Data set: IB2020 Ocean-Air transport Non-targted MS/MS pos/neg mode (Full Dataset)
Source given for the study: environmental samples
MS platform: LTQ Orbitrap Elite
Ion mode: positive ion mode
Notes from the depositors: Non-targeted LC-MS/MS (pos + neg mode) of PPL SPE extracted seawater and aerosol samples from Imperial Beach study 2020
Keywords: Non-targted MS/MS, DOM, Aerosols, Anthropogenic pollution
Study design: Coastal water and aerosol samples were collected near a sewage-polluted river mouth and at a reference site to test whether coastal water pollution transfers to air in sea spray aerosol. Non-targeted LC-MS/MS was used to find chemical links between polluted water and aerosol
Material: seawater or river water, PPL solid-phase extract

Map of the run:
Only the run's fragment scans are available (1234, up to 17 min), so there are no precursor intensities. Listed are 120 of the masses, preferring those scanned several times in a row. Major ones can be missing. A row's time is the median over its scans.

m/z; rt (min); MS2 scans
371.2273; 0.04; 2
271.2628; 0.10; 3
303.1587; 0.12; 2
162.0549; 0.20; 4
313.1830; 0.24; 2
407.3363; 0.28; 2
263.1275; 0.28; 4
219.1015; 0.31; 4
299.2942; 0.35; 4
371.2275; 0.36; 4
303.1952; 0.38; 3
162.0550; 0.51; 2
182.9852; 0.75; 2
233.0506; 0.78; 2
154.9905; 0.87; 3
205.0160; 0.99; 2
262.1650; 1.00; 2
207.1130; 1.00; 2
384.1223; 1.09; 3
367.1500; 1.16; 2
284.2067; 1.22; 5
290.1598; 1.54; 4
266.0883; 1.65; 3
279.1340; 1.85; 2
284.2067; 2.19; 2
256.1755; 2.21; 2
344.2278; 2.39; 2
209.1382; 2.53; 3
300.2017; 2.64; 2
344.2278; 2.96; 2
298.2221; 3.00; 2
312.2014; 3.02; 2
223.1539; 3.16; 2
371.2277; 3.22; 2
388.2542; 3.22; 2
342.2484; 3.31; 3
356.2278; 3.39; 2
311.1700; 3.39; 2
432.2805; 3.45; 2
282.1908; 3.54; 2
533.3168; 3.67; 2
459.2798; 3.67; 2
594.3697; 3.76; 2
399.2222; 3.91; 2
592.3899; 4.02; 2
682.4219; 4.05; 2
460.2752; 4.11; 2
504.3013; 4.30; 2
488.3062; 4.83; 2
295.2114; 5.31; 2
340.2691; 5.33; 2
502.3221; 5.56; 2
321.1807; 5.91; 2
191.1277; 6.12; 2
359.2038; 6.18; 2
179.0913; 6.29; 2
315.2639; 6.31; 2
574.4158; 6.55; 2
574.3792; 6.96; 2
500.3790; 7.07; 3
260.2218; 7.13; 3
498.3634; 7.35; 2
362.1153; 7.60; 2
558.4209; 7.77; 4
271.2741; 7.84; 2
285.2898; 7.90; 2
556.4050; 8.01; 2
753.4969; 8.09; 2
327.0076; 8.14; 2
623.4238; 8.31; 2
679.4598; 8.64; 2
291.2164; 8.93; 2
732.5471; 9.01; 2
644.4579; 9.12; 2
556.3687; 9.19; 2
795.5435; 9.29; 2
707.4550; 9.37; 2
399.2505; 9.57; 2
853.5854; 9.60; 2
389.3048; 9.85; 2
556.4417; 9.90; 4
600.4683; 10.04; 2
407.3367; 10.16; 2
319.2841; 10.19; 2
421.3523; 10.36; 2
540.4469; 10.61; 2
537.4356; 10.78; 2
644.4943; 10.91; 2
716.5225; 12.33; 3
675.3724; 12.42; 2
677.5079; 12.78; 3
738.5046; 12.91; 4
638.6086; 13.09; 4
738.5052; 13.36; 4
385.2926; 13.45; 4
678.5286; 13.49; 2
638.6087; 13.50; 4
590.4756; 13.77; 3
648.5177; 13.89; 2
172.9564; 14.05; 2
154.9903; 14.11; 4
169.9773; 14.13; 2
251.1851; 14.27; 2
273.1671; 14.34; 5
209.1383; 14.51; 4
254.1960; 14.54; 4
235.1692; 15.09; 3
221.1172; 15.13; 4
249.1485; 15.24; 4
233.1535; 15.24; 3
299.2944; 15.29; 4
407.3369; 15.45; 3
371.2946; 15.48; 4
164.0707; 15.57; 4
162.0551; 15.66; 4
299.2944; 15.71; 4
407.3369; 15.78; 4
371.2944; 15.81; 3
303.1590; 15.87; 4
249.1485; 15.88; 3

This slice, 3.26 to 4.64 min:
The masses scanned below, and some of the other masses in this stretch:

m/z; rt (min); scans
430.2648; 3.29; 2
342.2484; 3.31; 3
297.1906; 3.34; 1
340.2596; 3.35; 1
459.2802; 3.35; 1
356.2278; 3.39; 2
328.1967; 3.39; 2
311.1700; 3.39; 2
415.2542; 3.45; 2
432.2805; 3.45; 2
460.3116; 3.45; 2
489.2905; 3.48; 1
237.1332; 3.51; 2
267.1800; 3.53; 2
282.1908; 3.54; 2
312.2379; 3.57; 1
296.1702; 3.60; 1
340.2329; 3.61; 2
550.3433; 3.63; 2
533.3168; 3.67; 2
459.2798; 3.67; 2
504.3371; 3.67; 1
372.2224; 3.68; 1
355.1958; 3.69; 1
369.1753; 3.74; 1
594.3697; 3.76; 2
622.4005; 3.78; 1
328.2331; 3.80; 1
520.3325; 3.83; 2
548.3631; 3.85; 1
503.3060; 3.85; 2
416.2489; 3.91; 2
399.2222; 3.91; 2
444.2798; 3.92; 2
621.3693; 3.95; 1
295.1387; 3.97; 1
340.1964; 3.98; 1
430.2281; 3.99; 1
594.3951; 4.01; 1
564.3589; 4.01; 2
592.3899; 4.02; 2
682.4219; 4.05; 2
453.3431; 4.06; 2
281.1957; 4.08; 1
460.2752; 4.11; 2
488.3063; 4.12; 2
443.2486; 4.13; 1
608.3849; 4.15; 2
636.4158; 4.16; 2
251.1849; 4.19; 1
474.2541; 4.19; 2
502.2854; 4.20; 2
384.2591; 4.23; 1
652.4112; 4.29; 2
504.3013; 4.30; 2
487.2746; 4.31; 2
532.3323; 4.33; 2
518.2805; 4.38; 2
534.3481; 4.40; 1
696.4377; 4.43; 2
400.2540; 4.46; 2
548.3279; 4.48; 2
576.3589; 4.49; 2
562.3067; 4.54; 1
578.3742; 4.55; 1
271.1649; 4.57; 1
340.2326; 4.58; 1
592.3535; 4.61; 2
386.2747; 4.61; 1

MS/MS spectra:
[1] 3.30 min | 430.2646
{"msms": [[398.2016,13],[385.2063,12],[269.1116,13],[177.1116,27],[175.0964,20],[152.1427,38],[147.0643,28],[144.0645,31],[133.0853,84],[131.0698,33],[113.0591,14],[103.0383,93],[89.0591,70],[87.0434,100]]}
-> Ion formula probably C18H40NO10+. (p = 0.70).
Peak formulas, by exact mass:
  177.1116 = C8H17O4+
  175.0964 = C8H15O4+
  152.1427 = C10H18N+
  147.0643 = C6H11O4+
  131.0698 = C6H11O3+
  113.0591 = C6H9O2+
  103.0383 = C4H7O3+
  89.0591 = C4H9O2+
  87.0434 = C4H7O2+

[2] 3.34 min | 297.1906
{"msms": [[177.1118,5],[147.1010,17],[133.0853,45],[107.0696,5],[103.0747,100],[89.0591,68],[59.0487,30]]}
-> Ion formula C13H29O7+; adduct and structure open. (p = 1.00). Likely class: Organooxygen compounds.
Peak formulas, by exact mass:
  177.1118 = C8H17O4+
  147.1010 = C7H15O3+
  107.0696 = C4H11O3+
  103.0747 = C5H11O2+
  89.0591 = C4H9O2+
  59.0487 = C3H7O+

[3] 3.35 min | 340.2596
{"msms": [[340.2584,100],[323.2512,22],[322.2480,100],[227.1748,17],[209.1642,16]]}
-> [M+H]+ of C18H33N3O3, probably O=C1CCCCCNC(=O)CCCCCNC(=O)CCCCCN1. (p = 0.75). Likely class: Lactams.
Ranked candidates for C18H33N3O3 [M+H]+:
  O=C1CCCCCNC(=O)CCCCCNC(=O)CCCCCN1: 0.75
  none of these: 0.25
Peak formulas, by exact mass:
  340.2584 = C18H34N3O3+ precursor
  322.2480 = C18H32N3O2+
  227.1748 = C12H23N2O2+
  209.1642 = C12H21N2O+

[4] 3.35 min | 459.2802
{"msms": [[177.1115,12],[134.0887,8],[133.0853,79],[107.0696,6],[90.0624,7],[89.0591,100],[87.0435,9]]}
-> [M+H]+ of C20H42O11, probably decaethylene glycol, OCCOCCOCCOCCOCCOCCOCCOCCOCCOCCO. (p = 0.71).
Ranked candidates for C20H42O11 [M+H]+:
  decaethylene glycol, OCCOCCOCCOCCOCCOCCOCCOCCOCCOCCO: 0.71
  none of these: 0.29
Peak formulas, by exact mass:
  177.1115 = C8H17O4+ (*CCOCCOCCOCCO)
  107.0696 = C4H11O3+ (*OCCOCCO)
  89.0591 = C4H9O2+ (*CCOCCO)
  87.0435 = C4H7O2+

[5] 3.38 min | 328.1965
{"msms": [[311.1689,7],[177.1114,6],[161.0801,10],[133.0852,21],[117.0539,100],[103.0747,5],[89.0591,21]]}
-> [M+NH4]+ of C13H26O8, probably COC(=O)COCCOCCOCCOCCOCCO. (p = 0.73). Likely class: Carboxylic acids and derivatives.
Ranked candidates for C13H26O8 [M+NH4]+:
  COC(=O)COCCOCCOCCOCCOCCO: 0.73
  none of these: 0.27
Peak formulas, by exact mass:
  311.1689 = C13H27O8+
  177.1114 = C8H17O4+ (*CCOCCOCCOCCO)
  161.0801 = C7H13O4+
  117.0539 = C5H9O3+
  103.0747 = C5H11O2+
  89.0591 = C4H9O2+ (*CCOCCO)

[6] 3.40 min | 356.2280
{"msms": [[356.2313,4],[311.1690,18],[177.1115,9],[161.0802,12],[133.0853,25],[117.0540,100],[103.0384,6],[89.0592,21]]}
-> Ion C15H34NO8+, likely [M+NH4]+ of C15H30O8; structure open. (p = 0.96).
Peak formulas, by exact mass:
  311.1690 = C13H27O8+
  177.1115 = C8H17O4+
  161.0802 = C7H13O4+
  117.0540 = C5H9O3+
  103.0384 = C4H7O3+
  89.0592 = C4H9O2+

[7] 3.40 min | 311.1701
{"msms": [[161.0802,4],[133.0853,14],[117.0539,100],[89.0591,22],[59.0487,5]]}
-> Elutes with scan 5, and together they fit one molecule, C13H26O8, as [M+NH4]+ there and [M+H]+ here. That would make the ion C13H27O8+.
Peak formulas, by exact mass:
  161.0802 = C7H13O4+
  117.0539 = C5H9O3+
  89.0591 = C4H9O2+
  59.0487 = C3H7O+

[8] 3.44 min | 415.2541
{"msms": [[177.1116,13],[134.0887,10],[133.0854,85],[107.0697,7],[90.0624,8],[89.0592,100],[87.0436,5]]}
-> Formula C18H38O10, ion [M+H]+. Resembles Nonaethylene glycol (C(COCCOCCOCCO)OCCOCCOCCOCCOCCO) but not peak for peak; possibly an isomer.
Peak formulas, by exact mass:
  177.1116 = C8H17O4+
  107.0697 = C4H11O3+
  89.0592 = C4H9O2+
  87.0436 = C4H7O2+

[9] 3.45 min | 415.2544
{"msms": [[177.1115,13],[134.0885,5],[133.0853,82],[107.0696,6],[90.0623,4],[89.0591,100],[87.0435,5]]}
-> [M+H]+ of C18H38O10. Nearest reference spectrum Nonaethylene glycol, OCCOCCOCCOCCOCCOCCOCCOCCOCCO; the fit is partial, so an isomer is as likely.
Peak formulas, by exact mass:
  177.1115 = C8H17O4+
  107.0696 = C4H11O3+
  89.0591 = C4H9O2+
  87.0435 = C4H7O2+

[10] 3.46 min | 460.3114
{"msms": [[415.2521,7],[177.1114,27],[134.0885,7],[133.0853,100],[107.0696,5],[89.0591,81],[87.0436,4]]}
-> Tentatively PEG-10EO, CCOCCOCCOCCOCCOCCOCCOCCOCCOCCO (C20H42O10, [M+NH4]+). (p = 0.55).
Ranked candidates for C20H42O10 [M+NH4]+:
  PEG-10EO, CCOCCOCCOCCOCCOCCOCCOCCOCCOCCO: 0.55
  none of these: 0.45
Peak formulas, by exact mass:
  415.2521 = C18H39O10+
  177.1114 = C8H17O4+
  107.0696 = C4H11O3+
  89.0591 = C4H9O2+
  87.0436 = C4H7O2+

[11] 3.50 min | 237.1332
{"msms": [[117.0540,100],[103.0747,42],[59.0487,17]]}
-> Ion C10H21O6+, likely [M+H]+ of C10H20O6; structure open. (p = 0.99).
Ranked candidates for C10H20O6 [M+H]+:
  methyl 2-[2-[2-(2-methoxyethoxy)ethoxy]ethoxy]acetate, COCCOCCOCCOCC(=O)OC: 0.39
  2-[2-(2-methoxyethoxy)ethoxy]ethyl 2-methoxyacetate, COCCOCCOCCOC(=O)COC: 0.24
  none of these: 0.37
Peak formulas, by exact mass:
  117.0540 = C5H9O3+
  103.0747 = C5H11O2+
  59.0487 = C3H7O+

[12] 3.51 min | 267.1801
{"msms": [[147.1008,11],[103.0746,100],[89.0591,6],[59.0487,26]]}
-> Ion formula C12H27O6+; adduct and structure open. (p = 1.00). Likely class: Organooxygen compounds.
Peak formulas, by exact mass:
  147.1008 = C7H15O3+
  103.0746 = C5H11O2+
  89.0591 = C4H9O2+
  59.0487 = C3H7O+

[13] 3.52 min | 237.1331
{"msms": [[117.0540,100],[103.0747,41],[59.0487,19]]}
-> Ion C10H21O6+, likely [M+H]+ of C10H20O6; structure open. (p = 0.99).
Ranked candidates for C10H20O6 [M+H]+:
  methyl 2-[2-[2-(2-methoxyethoxy)ethoxy]ethoxy]acetate, COCCOCCOCCOCC(=O)OC: 0.39
  2-[2-(2-methoxyethoxy)ethoxy]ethyl 2-methoxyacetate, COCCOCCOCCOC(=O)COC: 0.24
  none of these: 0.37
Peak formulas, by exact mass:
  117.0540 = C5H9O3+
  103.0747 = C5H11O2+
  59.0487 = C3H7O+

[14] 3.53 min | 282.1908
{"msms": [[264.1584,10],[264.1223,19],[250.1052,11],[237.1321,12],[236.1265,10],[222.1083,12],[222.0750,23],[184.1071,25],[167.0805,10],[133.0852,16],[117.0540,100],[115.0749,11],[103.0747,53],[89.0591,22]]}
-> Ion C12H28NO6+, likely [M+NH4]+ of C12H24O6; structure open. (p = 0.90).
Ranked candidates for C12H24O6 [M+NH4]+:
  ethyl 3-[2-[2-(2-methoxyethoxy)ethoxy]ethoxy]propanoate, CCOC(=O)CCOCCOCCOCCOC: 0.30
  18-Crown-6, C1COCCOCCOCCOCCOCCO1: 0.05
  none of these: 0.65
Peak formulas, by exact mass:
  237.1321 = C10H21O6+
  117.0540 = C5H9O3+
  115.0749 = C6H11O2+
  103.0747 = C5H11O2+
  89.0591 = C4H9O2+

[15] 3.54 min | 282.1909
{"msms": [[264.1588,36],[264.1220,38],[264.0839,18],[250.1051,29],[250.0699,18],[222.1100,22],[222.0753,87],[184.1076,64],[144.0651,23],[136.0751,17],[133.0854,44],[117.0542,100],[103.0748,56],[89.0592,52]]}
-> Ion formula C12H28NO6+; adduct and structure open. (p = 0.92).
Peak formulas, by exact mass:
  117.0542 = C5H9O3+
  103.0748 = C5H11O2+
  89.0592 = C4H9O2+

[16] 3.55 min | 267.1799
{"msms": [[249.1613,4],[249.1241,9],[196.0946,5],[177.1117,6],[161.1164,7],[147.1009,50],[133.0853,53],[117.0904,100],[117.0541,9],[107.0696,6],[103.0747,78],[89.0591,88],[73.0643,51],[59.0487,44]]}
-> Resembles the [M+H]+ spectrum of 2,5,8,11,14-Pentaoxahexadecan-16-ol (COCCOCCOCCOCCOCCO, m/z 253.1646); the precursor differs by +CH2. (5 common, 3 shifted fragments) Formula C12H26O6, [M+H]+. Most simply one more CH2 (methylated form or homolog), position undetermined. The formula is firmer than the structure.
Peak formulas, by exact mass:
  177.1117 = C8H17O4+
  161.1164 = C8H17O3+
  147.1009 = C7H15O3+
  117.0904 = C6H13O2+
  103.0747 = C5H11O2+
  89.0591 = C4H9O2+
  73.0643 = C4H9O+
  59.0487 = C3H7O+

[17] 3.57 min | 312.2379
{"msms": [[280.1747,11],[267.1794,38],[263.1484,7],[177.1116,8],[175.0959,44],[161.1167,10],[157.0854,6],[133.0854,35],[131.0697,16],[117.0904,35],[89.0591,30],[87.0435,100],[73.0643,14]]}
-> Ion C14H34NO6+, likely [M+NH4]+ of C14H30O6; structure open. (p = 0.74).
Peak formulas, by exact mass:
  267.1794 = C12H27O6+
  161.1167 = C8H17O3+
  157.0854 = C8H13O3+
  131.0697 = C6H11O3+
  117.0904 = C6H13O2+
  89.0591 = C4H9O2+
  87.0435 = C4H7O2+
  73.0643 = C4H9O+

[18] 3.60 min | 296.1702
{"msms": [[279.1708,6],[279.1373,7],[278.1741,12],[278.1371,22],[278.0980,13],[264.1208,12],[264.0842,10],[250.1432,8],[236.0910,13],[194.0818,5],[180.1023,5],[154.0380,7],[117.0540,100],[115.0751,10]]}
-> By mass alone: 117.0540 C5H9O3+, 115.0751 C6H11O2+. No formula scored well. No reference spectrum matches.

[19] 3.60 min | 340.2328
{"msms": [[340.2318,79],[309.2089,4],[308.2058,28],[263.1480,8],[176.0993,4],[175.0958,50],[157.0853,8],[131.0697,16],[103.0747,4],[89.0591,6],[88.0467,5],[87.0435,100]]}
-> Ion formula probably C15H34NO7+. A better scan would help confirm this. (p = 0.75).
Peak formulas, by exact mass:
  340.2318 = C15H34NO7+ precursor
  308.2058 = C14H30NO6+
  263.1480 = C12H23O6+
  175.0958 = C8H15O4+
  157.0853 = C8H13O3+
  131.0697 = C6H11O3+
  103.0747 = C5H11O2+
  89.0591 = C4H9O2+
  87.0435 = C4H7O2+

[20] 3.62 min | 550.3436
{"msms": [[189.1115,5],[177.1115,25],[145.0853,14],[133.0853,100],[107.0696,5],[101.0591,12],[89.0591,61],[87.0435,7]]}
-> [M+NH4]+ of C23H48O13; a weak lead is OCCOCCOCCOCC(COCCOCCO)(COCCOCCO)COCCOCCO or something close to it. (p = 0.52).
Peak formulas, by exact mass:
  189.1115 = C9H17O4+
  177.1115 = C8H17O4+
  145.0853 = C7H13O3+
  107.0696 = C4H11O3+
  101.0591 = C5H9O2+
  89.0591 = C4H9O2+
  87.0435 = C4H7O2+

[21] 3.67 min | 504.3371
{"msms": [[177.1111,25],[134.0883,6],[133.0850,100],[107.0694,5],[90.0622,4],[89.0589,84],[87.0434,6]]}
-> Tentatively CCOCCOCCOCCOCCOCCOCCOCCOCCOCCOCCO (C22H46O11, [M+NH4]+). (p = 0.64).
Ranked candidates for C22H46O11 [M+NH4]+:
  CCOCCOCCOCCOCCOCCOCCOCCOCCOCCOCCO: 0.64
  OCCOCCOCCOCCOCCCCOCCOCCOCCOCCOCCO: 0.03
  none of these: 0.33
Peak formulas, by exact mass:
  177.1111 = C8H17O4+
  107.0694 = C4H11O3+
  89.0589 = C4H9O2+
  87.0434 = C4H7O2+

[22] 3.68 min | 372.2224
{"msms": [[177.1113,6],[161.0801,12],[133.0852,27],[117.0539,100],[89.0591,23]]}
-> [M+NH4]+ of C15H30O9, probably COC(=O)COCCOCCOCCOCCOCCOCCO. (p = 0.73). Likely class: Carboxylic acids and derivatives.
Ranked candidates for C15H30O9 [M+NH4]+:
  COC(=O)COCCOCCOCCOCCOCCOCCO: 0.73
  O=C(O)CCOCCOCCOCCOCCOCCOCCO: 0.05
  none of these: 0.22
Peak formulas, by exact mass:
  177.1113 = C8H17O4+ (*CCOCCOCCOCCO)
  161.0801 = C7H13O4+
  117.0539 = C5H9O3+
  89.0591 = C4H9O2+ (*CCOCCO)

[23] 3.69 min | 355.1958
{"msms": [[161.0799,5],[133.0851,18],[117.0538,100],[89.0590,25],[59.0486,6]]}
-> Elutes with scan 22, and the two masses fit one molecule, C15H30O9, as [M+NH4]+ there and [M+H]+ here. Tentatively COC(=O)COCCOCCOCCOCCOCCOCCO (C15H30O9, [M+H]+). (p = 0.62).
Ranked candidates for C15H30O9 [M+H]+:
  COC(=O)COCCOCCOCCOCCOCCOCCO: 0.62
  none of these: 0.38
Peak formulas, by exact mass:
  161.0799 = C7H13O4+
  117.0538 = C5H9O3+
  89.0590 = C4H9O2+
  59.0486 = C3H7O+

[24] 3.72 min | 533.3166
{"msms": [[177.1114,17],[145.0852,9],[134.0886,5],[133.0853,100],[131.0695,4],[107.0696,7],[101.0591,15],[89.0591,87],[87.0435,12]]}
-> Appears at about the same time as scan 20, and together they fit one molecule, C23H48O13, as [M+NH4]+ there and [M+H]+ here. [M+H]+ of C23H48O13; a weak lead is OCCOCCOCCOCC(COCCOCCO)(COCCOCCO)COCCOCCO or something close to it. (p = 0.50).
Peak formulas, by exact mass:
  177.1114 = C8H17O4+
  145.0852 = C7H13O3+
  131.0695 = C6H11O3+
  107.0696 = C4H11O3+
  101.0591 = C5H9O2+
  89.0591 = C4H9O2+
  87.0435 = C4H7O2+

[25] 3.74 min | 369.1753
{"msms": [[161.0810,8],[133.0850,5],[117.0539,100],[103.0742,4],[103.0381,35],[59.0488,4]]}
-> Tentatively COC(=O)COCCOCCOCCOCCOCCOCC(=O)O (C15H28O10, [M+H]+). (p = 0.63).
Ranked candidates for C15H28O10 [M+H]+:
  COC(=O)COCCOCCOCCOCCOCCOCC(=O)O: 0.63
  none of these: 0.37
Peak formulas, by exact mass:
  161.0810 = C7H13O4+
  117.0539 = C5H9O3+
  103.0742 = C5H11O2+
  103.0381 = C4H7O3+
  59.0488 = C3H7O+

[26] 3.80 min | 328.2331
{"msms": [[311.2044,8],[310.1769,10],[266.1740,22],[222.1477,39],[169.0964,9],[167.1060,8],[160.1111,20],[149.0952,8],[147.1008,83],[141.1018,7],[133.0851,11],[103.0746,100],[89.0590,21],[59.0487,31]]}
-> Ion C14H34NO7+, likely [M+NH4]+ of C14H30O7; structure open. (p = 0.90).
Ranked candidates for C14H30O7 [M+NH4]+:
  COCCOCCOCCOCCOCCOCCOC: 0.31
  COCCOCCOCCOCCCOCCOCCO: 0.06
  OCCOCCOCCCOCCCOCCOCCO: 0.05
  none of these: 0.58
Peak formulas, by exact mass:
  311.2044 = C14H31O7+
  167.1060 = C10H15O2+
  160.1111 = C11H14N+
  149.0952 = C10H13O+
  147.1008 = C7H15O3+
  103.0746 = C5H11O2+
  89.0590 = C4H9O2+
  59.0487 = C3H7O+

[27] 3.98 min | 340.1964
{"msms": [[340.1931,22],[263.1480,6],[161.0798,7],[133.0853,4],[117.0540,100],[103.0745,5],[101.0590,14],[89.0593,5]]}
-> Ion C14H30NO8+, likely [M+NH4]+ of C14H26O8; structure open. (p = 0.93).
Ranked candidates for C14H26O8 [M+NH4]+:
  CCOC(=O)CCOCCOCCOCCOCCC(=O)O: 0.19
  CCOC(=O)CCOCCOCCOCCOCC(=O)OC: 0.13
  none of these: 0.68
Peak formulas, by exact mass:
  340.1931 = C14H30NO8+ precursor
  263.1480 = C12H23O6+
  161.0798 = C7H13O4+
  117.0540 = C5H9O3+
  103.0745 = C5H11O2+
  101.0590 = C5H9O2+
  89.0593 = C4H9O2+

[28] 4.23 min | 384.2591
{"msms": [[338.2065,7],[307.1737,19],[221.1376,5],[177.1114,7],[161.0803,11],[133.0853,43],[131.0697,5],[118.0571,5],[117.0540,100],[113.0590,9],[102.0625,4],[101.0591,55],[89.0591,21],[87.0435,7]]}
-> Ion C17H38NO8+, likely [M+NH4]+ of C17H34O8; structure open. (p = 0.96).
Ranked candidates for C17H34O8 [M+NH4]+:
  COC(=O)CCOCCOCCOCCOCCOCCOC(C)C: 0.11
  none of these: 0.89
Peak formulas, by exact mass:
  307.1737 = C14H27O7+
  221.1376 = C10H21O5+
  177.1114 = C8H17O4+
  161.0803 = C7H13O4+
  131.0697 = C6H11O3+
  117.0540 = C5H9O3+
  113.0590 = C6H9O2+
  101.0591 = C5H9O2+
  89.0591 = C4H9O2+
  87.0435 = C4H7O2+

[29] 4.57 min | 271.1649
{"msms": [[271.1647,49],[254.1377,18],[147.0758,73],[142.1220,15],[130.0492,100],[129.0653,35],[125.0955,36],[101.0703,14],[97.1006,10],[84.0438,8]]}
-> Lipid FA 8:1 amide of glutamine (C13H22N2O4, [M+H]+), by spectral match. The chain is known only by its carbons and double bonds.
Peak formulas, by exact mass:
  271.1647 = C13H23N2O4+ precursor
  254.1377 = C13H20NO4+
  147.0758 = C5H11N2O3+
  142.1220 = C8H16NO+
  130.0492 = C5H8NO3+
  129.0653 = C5H9N2O2+
  125.0955 = C8H13O+
  101.0703 = C4H9N2O+
  97.1006 = C7H13+
  84.0438 = C4H6NO+

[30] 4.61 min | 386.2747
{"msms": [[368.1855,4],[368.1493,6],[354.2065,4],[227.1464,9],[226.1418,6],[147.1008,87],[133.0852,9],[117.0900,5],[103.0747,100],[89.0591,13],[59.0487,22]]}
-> [M+NH4]+ of C17H36O8; a weak lead is 1,3-bis[2-[2-(2-methoxyethoxy)ethoxy]ethoxy]propane, COCCOCCOCCOCCCOCCOCCOCCOC or something close to it. (p = 0.51).
Peak formulas, by exact mass:
  147.1008 = C7H15O3+
  117.0900 = C6H13O2+
  103.0747 = C5H11O2+
  89.0591 = C4H9O2+
  59.0487 = C3H7O+

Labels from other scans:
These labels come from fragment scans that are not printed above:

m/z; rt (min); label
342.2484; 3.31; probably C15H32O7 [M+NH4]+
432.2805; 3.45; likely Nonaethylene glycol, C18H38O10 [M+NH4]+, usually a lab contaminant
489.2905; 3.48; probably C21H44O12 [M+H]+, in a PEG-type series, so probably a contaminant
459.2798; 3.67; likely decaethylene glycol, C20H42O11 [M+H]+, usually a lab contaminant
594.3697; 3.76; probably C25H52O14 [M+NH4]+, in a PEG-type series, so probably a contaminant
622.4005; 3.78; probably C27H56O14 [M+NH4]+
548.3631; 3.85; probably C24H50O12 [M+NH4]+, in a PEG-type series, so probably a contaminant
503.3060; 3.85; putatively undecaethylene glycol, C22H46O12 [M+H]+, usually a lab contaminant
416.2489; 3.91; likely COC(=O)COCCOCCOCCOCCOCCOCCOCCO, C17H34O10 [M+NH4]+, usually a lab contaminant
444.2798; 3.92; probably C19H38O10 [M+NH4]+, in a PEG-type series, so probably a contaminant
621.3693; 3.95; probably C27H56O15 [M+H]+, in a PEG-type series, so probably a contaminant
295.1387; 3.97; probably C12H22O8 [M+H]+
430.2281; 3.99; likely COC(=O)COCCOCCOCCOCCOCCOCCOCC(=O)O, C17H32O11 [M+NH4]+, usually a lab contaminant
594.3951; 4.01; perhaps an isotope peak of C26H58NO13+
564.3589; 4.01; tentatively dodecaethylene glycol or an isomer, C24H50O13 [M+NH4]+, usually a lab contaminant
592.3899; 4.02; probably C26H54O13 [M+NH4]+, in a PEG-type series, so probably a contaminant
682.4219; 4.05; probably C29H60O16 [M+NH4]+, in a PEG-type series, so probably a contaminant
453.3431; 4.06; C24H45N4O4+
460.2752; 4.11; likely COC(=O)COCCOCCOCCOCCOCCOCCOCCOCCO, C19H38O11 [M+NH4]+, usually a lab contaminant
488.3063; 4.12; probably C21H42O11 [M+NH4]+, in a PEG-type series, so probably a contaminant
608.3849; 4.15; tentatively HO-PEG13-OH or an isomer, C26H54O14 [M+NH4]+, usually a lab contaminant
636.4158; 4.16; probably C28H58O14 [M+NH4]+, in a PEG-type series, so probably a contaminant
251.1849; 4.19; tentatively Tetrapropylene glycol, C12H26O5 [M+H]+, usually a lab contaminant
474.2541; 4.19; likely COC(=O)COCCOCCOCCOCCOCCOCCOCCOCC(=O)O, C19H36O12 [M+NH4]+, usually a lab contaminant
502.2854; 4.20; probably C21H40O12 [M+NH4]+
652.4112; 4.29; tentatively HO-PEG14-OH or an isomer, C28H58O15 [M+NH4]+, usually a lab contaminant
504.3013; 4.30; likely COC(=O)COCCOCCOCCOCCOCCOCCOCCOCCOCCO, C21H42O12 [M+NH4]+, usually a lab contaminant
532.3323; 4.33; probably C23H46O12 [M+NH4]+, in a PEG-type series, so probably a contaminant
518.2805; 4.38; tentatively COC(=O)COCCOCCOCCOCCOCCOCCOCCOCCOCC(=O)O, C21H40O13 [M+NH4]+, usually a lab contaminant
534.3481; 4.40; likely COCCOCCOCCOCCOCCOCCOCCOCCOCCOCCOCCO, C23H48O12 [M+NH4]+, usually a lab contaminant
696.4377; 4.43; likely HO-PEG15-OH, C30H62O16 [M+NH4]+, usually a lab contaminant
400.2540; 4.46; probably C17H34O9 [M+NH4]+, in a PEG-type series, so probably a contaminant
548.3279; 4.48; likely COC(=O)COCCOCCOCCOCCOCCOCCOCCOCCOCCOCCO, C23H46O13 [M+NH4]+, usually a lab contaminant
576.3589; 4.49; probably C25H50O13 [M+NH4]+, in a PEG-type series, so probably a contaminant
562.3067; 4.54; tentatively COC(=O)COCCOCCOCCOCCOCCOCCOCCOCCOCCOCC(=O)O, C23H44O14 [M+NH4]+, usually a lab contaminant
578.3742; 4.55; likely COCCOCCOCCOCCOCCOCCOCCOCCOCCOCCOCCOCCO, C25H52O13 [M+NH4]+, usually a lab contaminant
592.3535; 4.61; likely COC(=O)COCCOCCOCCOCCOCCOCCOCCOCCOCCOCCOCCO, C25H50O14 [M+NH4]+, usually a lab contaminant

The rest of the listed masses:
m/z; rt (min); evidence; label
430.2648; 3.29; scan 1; tentatively C18H40NO10+
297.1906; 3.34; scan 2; C13H29O7+
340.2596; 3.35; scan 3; likely O=C1CCCCCNC(=O)CCCCCNC(=O)CCCCCN1, C18H33N3O3 [M+H]+, usually a lab contaminant
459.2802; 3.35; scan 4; likely decaethylene glycol, C20H42O11 [M+H]+, usually a lab contaminant
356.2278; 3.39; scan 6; probably C15H30O8 [M+NH4]+
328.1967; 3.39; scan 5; likely COC(=O)COCCOCCOCCOCCOCCO, C13H26O8 [M+NH4]+, usually a lab contaminant
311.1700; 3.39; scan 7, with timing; probably [M+H]+ of the molecule that gives 328.1967 (likely COC(=O)COCCOCCOCCOCCOCCO), usually a lab contaminant
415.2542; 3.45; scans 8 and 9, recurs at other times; tentatively Nonaethylene glycol or an isomer, C18H38O10 [M+H]+, usually a lab contaminant (perhaps background, or a peak's tail)
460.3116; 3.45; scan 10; tentatively PEG-10EO, C20H42O10 [M+NH4]+, usually a lab contaminant
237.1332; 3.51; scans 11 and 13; probably C10H20O6 [M+H]+
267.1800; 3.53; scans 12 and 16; probably C12H26O6 [M+H]+
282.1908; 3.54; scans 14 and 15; probably C12H24O6 [M+NH4]+
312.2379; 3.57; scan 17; probably C14H30O6 [M+NH4]+
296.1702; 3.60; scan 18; unlabelled
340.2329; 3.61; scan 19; tentatively C15H34NO7+
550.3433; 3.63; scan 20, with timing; probably [M+NH4]+ of the molecule that gives 533.3168 (tentatively OCCOCCOCCOCC(COCCOCCO)(COCCOCCO)COCCOCCO or an isomer), usually a lab contaminant
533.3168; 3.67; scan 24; tentatively OCCOCCOCCOCC(COCCOCCO)(COCCOCCO)COCCOCCO or an isomer, C23H48O13 [M+H]+, usually a lab contaminant
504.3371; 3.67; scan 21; tentatively CCOCCOCCOCCOCCOCCOCCOCCOCCOCCOCCO, C22H46O11 [M+NH4]+, usually a lab contaminant
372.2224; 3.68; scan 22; likely COC(=O)COCCOCCOCCOCCOCCOCCO, C15H30O9 [M+NH4]+, usually a lab contaminant
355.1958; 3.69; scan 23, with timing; probably [M+H]+ of the molecule that gives 372.2224 (likely COC(=O)COCCOCCOCCOCCOCCOCCO), usually a lab contaminant
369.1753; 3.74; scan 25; tentatively COC(=O)COCCOCCOCCOCCOCCOCC(=O)O, C15H28O10 [M+H]+, usually a lab contaminant
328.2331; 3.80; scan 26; probably C14H30O7 [M+NH4]+
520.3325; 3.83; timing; probably [M+NH4]+ of the molecule that gives 503.3060 (putatively undecaethylene glycol), usually a lab contaminant
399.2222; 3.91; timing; probably [M+H]+ of the molecule that gives 416.2489 (likely COC(=O)COCCOCCOCCOCCOCCOCCOCCO), usually a lab contaminant
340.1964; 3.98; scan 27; probably C14H26O8 [M+NH4]+
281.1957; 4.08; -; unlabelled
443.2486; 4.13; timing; probably [M+H]+ of the molecule that gives 460.2752 (likely COC(=O)COCCOCCOCCOCCOCCOCCOCCOCCO), usually a lab contaminant
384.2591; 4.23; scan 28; probably C17H34O8 [M+NH4]+
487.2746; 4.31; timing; probably [M+H]+ of the molecule that gives 504.3013 (likely COC(=O)COCCOCCOCCOCCOCCOCCOCCOCCOCCO), usually a lab contaminant
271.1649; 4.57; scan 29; putatively FA 8:1 amide of glutamine, C13H22N2O4 [M+H]+
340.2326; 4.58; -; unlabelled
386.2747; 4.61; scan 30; tentatively 1,3-bis[2-[2-(2-methoxyethoxy)ethoxy]ethoxy]propane or an isomer, C17H36O8 [M+NH4]+, usually a lab contaminant

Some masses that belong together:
- At 3.39 min, 2 masses probably come from one molecule, likely COC(=O)COCCOCCOCCOCCOCCO (C13H26O8), usually a lab contaminant: 328.1967 [M+NH4]+ and 311.1700 [M+H]+.
- At 3.67 min, 2 masses probably come from one molecule, tentatively OCCOCCOCCOCC(COCCOCCO)(COCCOCCO)COCCOCCO or an isomer (C23H48O13), usually a lab contaminant: 533.3168 [M+H]+ and 550.3433 [M+NH4]+.
- At 3.68 min, 2 masses probably come from one molecule, likely COC(=O)COCCOCCOCCOCCOCCOCCO (C15H30O9), usually a lab contaminant: 372.2224 [M+NH4]+ and 355.1958 [M+H]+.
- At 3.85 min, 2 masses probably come from one molecule, putatively undecaethylene glycol (C22H46O12), usually a lab contaminant: 503.3060 [M+H]+ and 520.3325 [M+NH4]+.
- At 3.91 min, 2 masses probably come from one molecule, likely COC(=O)COCCOCCOCCOCCOCCOCCOCCO (C17H34O10), usually a lab contaminant: 416.2489 [M+NH4]+ and 399.2222 [M+H]+.
- At 4.11 min, 2 masses probably come from one molecule, likely COC(=O)COCCOCCOCCOCCOCCOCCOCCOCCO (C19H38O11), usually a lab contaminant: 460.2752 [M+NH4]+ and 443.2486 [M+H]+.
- At 4.30 min, 2 masses probably come from one molecule, likely COC(=O)COCCOCCOCCOCCOCCOCCOCCOCCOCCO (C21H42O12), usually a lab contaminant: 504.3013 [M+NH4]+ and 487.2746 [M+H]+.